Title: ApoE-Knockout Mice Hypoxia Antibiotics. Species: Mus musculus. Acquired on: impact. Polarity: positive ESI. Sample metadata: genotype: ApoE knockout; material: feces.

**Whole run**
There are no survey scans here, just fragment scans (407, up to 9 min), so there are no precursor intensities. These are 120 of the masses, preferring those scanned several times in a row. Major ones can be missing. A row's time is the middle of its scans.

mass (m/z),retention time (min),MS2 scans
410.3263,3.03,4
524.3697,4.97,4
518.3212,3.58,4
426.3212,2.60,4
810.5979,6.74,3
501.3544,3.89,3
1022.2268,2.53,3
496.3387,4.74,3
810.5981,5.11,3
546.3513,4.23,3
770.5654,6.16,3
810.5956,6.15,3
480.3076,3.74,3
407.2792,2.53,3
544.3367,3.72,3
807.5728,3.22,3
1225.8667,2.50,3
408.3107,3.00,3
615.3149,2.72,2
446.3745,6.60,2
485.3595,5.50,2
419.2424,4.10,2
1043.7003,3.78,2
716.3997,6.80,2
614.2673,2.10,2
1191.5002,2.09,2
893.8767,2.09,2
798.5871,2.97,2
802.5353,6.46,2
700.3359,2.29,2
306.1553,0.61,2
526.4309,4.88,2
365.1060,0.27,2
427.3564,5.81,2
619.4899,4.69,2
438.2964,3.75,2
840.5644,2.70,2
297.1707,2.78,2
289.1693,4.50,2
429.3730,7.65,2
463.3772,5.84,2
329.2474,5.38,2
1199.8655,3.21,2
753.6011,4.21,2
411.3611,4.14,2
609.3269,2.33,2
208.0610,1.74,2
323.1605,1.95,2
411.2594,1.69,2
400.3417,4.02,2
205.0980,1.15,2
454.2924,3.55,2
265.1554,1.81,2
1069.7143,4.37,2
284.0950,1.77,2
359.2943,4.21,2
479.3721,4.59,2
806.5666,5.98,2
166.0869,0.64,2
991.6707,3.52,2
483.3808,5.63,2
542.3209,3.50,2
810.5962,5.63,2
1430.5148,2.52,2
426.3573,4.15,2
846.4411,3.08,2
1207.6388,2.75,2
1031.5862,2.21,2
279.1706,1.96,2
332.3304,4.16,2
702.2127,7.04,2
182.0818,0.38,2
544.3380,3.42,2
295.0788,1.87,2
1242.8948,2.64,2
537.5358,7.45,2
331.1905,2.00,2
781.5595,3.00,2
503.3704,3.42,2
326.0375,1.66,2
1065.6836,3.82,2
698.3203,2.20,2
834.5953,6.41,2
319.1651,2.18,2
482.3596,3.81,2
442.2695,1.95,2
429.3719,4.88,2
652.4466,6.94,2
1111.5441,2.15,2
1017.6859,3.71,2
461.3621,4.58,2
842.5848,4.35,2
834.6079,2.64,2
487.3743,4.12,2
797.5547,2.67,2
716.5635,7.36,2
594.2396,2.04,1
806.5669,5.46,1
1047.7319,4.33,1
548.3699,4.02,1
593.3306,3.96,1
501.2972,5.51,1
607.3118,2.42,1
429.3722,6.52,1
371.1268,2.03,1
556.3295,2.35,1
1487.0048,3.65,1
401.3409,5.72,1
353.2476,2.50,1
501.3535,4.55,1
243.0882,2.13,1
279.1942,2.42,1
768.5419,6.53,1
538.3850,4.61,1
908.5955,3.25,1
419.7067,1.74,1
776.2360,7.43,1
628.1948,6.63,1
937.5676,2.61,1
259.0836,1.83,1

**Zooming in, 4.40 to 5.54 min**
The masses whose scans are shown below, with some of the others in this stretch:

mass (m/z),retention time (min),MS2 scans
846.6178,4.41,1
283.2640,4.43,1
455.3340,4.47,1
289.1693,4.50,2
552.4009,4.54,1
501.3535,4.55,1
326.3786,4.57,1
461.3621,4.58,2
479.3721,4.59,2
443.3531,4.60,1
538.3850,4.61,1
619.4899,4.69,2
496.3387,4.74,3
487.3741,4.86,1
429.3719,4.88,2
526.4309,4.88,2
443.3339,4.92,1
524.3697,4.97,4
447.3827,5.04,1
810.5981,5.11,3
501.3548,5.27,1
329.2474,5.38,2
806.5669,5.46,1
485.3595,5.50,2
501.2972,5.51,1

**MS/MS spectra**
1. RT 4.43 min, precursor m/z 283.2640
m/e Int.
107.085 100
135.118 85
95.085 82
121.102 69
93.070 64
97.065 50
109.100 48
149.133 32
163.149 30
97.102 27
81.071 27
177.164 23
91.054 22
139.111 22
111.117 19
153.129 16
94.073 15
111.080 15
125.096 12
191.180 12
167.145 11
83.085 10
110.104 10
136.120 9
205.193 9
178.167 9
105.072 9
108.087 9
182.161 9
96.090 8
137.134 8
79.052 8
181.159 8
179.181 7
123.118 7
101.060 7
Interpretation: C18H35O2+; most likely C18H34O2 as [M+H]+. No structure assigned. (p = 0.87).
Peaks:
81.071 = C6H9+
83.085 = C6H11+
91.054 = C7H7+
93.070 = C7H9+
95.085 = C7H11+
97.065 = C6H9O+
97.102 = C7H13+
101.060 = C5H9O2+
107.085 = C8H11+
109.100 = C8H13+
111.080 = C7H11O+
111.117 = C8H15+
121.102 = C9H13+
123.118 = C9H15+
125.096 = C8H13O+
135.118 = C10H15+
137.134 = C10H17+
139.111 = C9H15O+
149.133 = C11H17+
153.129 = C10H17O+
179.181 = C13H23+
181.159 = C12H21O+

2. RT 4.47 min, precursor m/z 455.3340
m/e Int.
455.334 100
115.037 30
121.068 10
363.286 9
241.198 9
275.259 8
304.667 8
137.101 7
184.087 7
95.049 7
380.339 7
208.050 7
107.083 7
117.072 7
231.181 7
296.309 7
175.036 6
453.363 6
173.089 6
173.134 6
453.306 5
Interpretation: Ion formula probably C24H48NaO6+. This scan alone may not settle the call.

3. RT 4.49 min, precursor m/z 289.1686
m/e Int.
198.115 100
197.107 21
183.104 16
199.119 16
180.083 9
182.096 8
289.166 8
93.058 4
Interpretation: [M+H]+ of C20H20N2; best candidate, uncertain: DTPD, Cc1ccccc1Nc1ccc(Nc2ccccc2C)cc1. (p = 0.67).
Peaks:
182.096 = C13H12N+
197.107 = C13H13N2+
Ranked candidates for C20H20N2 [M+H]+:
DTPD, Cc1ccccc1Nc1ccc(Nc2ccccc2C)cc1 (67%)
1-N,4-N-bis(4-methylphenyl)benzene-1,4-diamine, Cc1ccc(Nc2ccc(Nc3ccc(C)cc3)cc2)cc1 (8%)
1-N,4-N-bis(3-methylphenyl)benzene-1,4-diamine, Cc1cccc(Nc2ccc(Nc3cccc(C)c3)cc2)c1 (3%)
other (22%)

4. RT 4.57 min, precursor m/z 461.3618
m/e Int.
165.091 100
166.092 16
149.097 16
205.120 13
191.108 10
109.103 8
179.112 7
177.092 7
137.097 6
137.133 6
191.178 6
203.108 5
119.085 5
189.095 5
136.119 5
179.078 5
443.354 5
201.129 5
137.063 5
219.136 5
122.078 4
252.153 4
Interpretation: C29H49O4+; most likely C29H48O4 as [M+H]+. No structure assigned. (p = 0.80).
Peaks:
109.103 = C8H13+
119.085 = C9H11+
137.097 = C9H13O+
137.133 = C10H17+
149.097 = C10H13O+
165.091 = C10H13O2+
177.092 = C11H13O2+
191.108 = C12H15O2+
191.178 = C14H23+
201.129 = C14H17O+
203.108 = C13H15O2+
443.354 = C29H47O3+
Ranked candidates for C29H48O4 [M+H]+:
13'-carboxy-alpha-tocopherol, Cc1c(C)c2c(c(C)c1O)CCC(C)(CCCC(C)CCCC(C)CCCC(C)C(=O)O)O2 (47%)
Cc1c(O)cc2c(c1C)OC(C)(CCCC(C)C(CCC(C)CCCC(C)C)C(=O)O)CC2 (5%)
other (48%)

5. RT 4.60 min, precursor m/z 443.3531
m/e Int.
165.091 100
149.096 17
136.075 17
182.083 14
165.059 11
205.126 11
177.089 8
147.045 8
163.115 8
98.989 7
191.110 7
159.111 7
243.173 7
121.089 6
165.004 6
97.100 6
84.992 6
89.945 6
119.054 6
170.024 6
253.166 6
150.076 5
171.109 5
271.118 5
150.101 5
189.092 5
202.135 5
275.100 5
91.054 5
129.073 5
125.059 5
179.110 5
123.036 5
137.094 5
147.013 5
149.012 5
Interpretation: Elutes with scan 4, and the two masses fit one molecule, C29H48O4, as [M+H]+ there and [M+H-H2O]+ here. The ion is then C29H47O3+.
Peaks:
84.992 = C3HO3+
91.054 = C7H7+
97.100 = C7H13+
125.059 = C7H9O2+
147.045 = C9H7O2+
149.096 = C10H13O+
165.091 = C10H13O2+
189.092 = C12H13O2+
243.173 = C17H23O+
Ranked candidates for C29H48O4 [M+H-H2O]+:
13'-carboxy-alpha-tocopherol, Cc1c(C)c2c(c(C)c1O)CCC(C)(CCCC(C)CCCC(C)CCCC(C)C(=O)O)O2 (15%)
other (85%)

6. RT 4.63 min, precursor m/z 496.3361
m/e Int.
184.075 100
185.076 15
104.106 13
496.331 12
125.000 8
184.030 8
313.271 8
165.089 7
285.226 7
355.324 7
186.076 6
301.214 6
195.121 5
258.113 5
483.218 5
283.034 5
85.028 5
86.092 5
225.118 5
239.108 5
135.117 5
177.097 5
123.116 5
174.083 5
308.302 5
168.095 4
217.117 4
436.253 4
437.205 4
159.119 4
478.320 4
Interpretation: Ion formula probably C24H51NO7P+. (p = 0.84).
Peaks:
85.028 = C4H5O2+
123.116 = C9H15+
125.000 = C2H6O4P+
135.117 = C10H15+
186.076 = C8H12NO4+
313.271 = C19H37O3+
355.324 = C22H43O3+

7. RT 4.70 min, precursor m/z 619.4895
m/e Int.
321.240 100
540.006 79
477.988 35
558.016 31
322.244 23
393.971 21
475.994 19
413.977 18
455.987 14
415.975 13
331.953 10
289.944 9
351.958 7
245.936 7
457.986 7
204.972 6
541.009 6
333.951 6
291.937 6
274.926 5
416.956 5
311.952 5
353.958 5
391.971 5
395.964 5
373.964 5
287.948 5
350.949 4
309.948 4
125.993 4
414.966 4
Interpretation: The ion is C36H68NaO6+. Some main peaks are unassigned, so the spectrum may be mixed.

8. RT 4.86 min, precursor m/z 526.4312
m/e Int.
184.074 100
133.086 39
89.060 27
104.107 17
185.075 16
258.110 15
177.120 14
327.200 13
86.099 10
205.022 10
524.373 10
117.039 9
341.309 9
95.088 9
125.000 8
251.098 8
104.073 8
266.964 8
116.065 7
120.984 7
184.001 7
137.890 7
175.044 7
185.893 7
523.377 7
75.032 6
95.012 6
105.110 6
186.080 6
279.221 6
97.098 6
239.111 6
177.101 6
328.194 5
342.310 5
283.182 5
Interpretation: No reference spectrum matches. No formula scored well. Fragments with one fitting formula: 104.107 C5H14NO+, 89.060 C4H9O2+. Commonly read as 104.107 (choline), 89.060 (polyethylene glycol unit), though other structures fit.

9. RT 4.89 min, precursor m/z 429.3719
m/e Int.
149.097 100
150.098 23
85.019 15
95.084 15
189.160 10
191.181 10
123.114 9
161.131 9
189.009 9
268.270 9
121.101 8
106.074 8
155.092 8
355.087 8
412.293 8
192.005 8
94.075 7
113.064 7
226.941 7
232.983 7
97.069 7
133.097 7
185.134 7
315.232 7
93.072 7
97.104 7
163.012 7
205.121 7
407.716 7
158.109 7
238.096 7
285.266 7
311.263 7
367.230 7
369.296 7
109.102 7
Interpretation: Ion formula probably C29H49O2+. (p = 0.81).
Peaks:
109.102 = C8H13+
121.101 = C9H13+
149.097 = C10H13O+
191.181 = C14H23+
205.121 = C13H17O2+
315.232 = C21H31O2+

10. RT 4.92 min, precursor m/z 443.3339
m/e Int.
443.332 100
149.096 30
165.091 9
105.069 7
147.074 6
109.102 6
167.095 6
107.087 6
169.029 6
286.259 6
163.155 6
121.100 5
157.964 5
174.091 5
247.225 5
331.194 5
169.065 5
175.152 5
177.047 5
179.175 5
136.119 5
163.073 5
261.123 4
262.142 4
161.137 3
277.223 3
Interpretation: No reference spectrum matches. No formula scored well. Fragments with one fitting formula: 163.155 C6H19N4O+, 109.102 C8H13+, 107.087 C8H11+.

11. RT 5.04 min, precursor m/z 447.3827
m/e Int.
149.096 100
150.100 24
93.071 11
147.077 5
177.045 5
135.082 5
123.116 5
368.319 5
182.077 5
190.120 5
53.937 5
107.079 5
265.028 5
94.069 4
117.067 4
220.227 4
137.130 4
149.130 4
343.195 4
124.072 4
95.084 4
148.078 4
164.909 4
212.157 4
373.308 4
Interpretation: C29H51O3+; most likely C29H50O3 as [M+H]+. No structure assigned. (p = 0.74).
Peaks:
93.071 = C7H9+
123.116 = C9H15+
149.096 = C10H13O+
373.308 = C25H41O2+
Ranked candidates for C29H50O3 [M+H]+:
Tocopherylquinone, CC1=C(C)C(=O)C(CCC(C)(O)CCCC(C)CCCC(C)CCCC(C)C)=C(C)C1=O (11%)
octadecyl 3-(4-hydroxy-3,5-dimethylphenyl)propanoate, CCCCCCCCCCCCCCCCCCOC(=O)CCc1cc(C)c(O)c(C)c1 (4%)
other (85%)

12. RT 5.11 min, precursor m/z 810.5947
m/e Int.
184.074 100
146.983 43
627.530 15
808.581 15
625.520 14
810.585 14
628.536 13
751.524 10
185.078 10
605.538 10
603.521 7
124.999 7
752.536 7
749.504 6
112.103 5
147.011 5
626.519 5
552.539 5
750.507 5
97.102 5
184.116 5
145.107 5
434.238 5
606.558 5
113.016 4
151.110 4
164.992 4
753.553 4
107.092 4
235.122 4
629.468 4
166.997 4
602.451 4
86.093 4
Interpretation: Probably PC 38:4, C46H84NO8P, as [M+H]+. (p = 0.76).
Peaks:
97.102 = C7H13+
124.999 = C2H6O4P+
184.074 = C5H15NO4P+
552.539 = C35H70NO3+
602.451 = C33H65NO6P+
751.524 = C43H76O8P+

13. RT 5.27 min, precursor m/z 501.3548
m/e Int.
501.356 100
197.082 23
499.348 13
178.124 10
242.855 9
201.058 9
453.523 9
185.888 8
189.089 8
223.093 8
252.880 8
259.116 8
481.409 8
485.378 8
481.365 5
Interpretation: Ion formula probably C31H49O5+. This scan alone may not settle the call.

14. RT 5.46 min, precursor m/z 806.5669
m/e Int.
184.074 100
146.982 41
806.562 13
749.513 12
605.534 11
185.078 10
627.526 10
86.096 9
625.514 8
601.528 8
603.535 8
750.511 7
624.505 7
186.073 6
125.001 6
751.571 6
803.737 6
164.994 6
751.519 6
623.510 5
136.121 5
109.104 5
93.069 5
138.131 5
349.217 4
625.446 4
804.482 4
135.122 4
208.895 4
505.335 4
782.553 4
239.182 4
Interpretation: C46H81NO8P+; most likely C46H80NO8P as [M+H]+. No structure assigned. (p = 0.84).
Peaks:
86.096 = C5H12N+
93.069 = C7H9+
164.994 = C4H6O5P+
184.074 = C5H15NO4P+
603.535 = C39H71O4+
749.513 = C43H74O8P+
750.511 = C42H73NO8P+
751.571 = C44H80O7P+
806.562 = C46H81NO8P+ precursor

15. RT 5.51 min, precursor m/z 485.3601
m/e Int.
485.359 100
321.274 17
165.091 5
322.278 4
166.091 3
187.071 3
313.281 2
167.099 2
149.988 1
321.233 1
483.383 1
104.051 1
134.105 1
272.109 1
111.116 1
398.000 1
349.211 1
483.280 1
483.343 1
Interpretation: Ion formula probably C29H50NaO4+. Another ion of the same compound would help confirm this. (p = 0.74).
Peaks:
111.116 = C8H15+
165.091 = C10H13O2+
321.274 = C19H38NaO2+
485.359 = C29H50NaO4+ precursor

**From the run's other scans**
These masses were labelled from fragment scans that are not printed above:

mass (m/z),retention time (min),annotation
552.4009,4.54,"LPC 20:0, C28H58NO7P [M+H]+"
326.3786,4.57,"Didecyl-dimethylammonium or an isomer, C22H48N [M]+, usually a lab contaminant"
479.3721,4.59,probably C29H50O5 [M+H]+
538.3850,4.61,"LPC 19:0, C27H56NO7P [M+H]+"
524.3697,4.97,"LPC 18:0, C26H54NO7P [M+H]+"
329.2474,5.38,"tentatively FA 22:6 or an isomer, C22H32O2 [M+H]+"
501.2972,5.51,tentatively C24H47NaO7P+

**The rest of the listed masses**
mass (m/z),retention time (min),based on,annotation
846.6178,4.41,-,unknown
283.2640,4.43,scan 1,probably C18H34O2 [M+H]+
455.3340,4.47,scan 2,tentatively C24H48NaO6+
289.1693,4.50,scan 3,"tentatively DTPD, C20H20N2 [M+H]+, usually a lab contaminant"
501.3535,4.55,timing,probably [M+Na]+ of the molecule that gives 479.3721 (C29H50O5)
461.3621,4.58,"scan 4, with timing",probably [M+H-H2O]+ of the molecule that gives 479.3721 (C29H50O5)
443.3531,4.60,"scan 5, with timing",probably [M+H-2H2O]+ of the molecule that gives 479.3721 (C29H50O5)
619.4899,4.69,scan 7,probably C36H68NaO6+ (the spectrum may be mixed)
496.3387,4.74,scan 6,tentatively C24H51NO7P+
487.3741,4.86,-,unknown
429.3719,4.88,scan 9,tentatively C29H49O2+
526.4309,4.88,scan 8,unknown
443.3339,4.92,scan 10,unknown
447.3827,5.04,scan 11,probably C29H50O3 [M+H]+
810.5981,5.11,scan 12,"likely PC 38:4, C46H84NO8P [M+H]+"
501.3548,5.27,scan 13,tentatively C31H49O5+
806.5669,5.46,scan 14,probably C46H80NO8P [M+H]+
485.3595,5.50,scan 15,tentatively C29H50NaO4+

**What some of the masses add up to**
- At 4.59 min, 4 masses probably come from one molecule, C29H50O5: 479.3721 [M+H]+, 501.3535 [M+Na]+, 461.3621 [M+H-H2O]+ and 443.3531 [M+H-2H2O]+.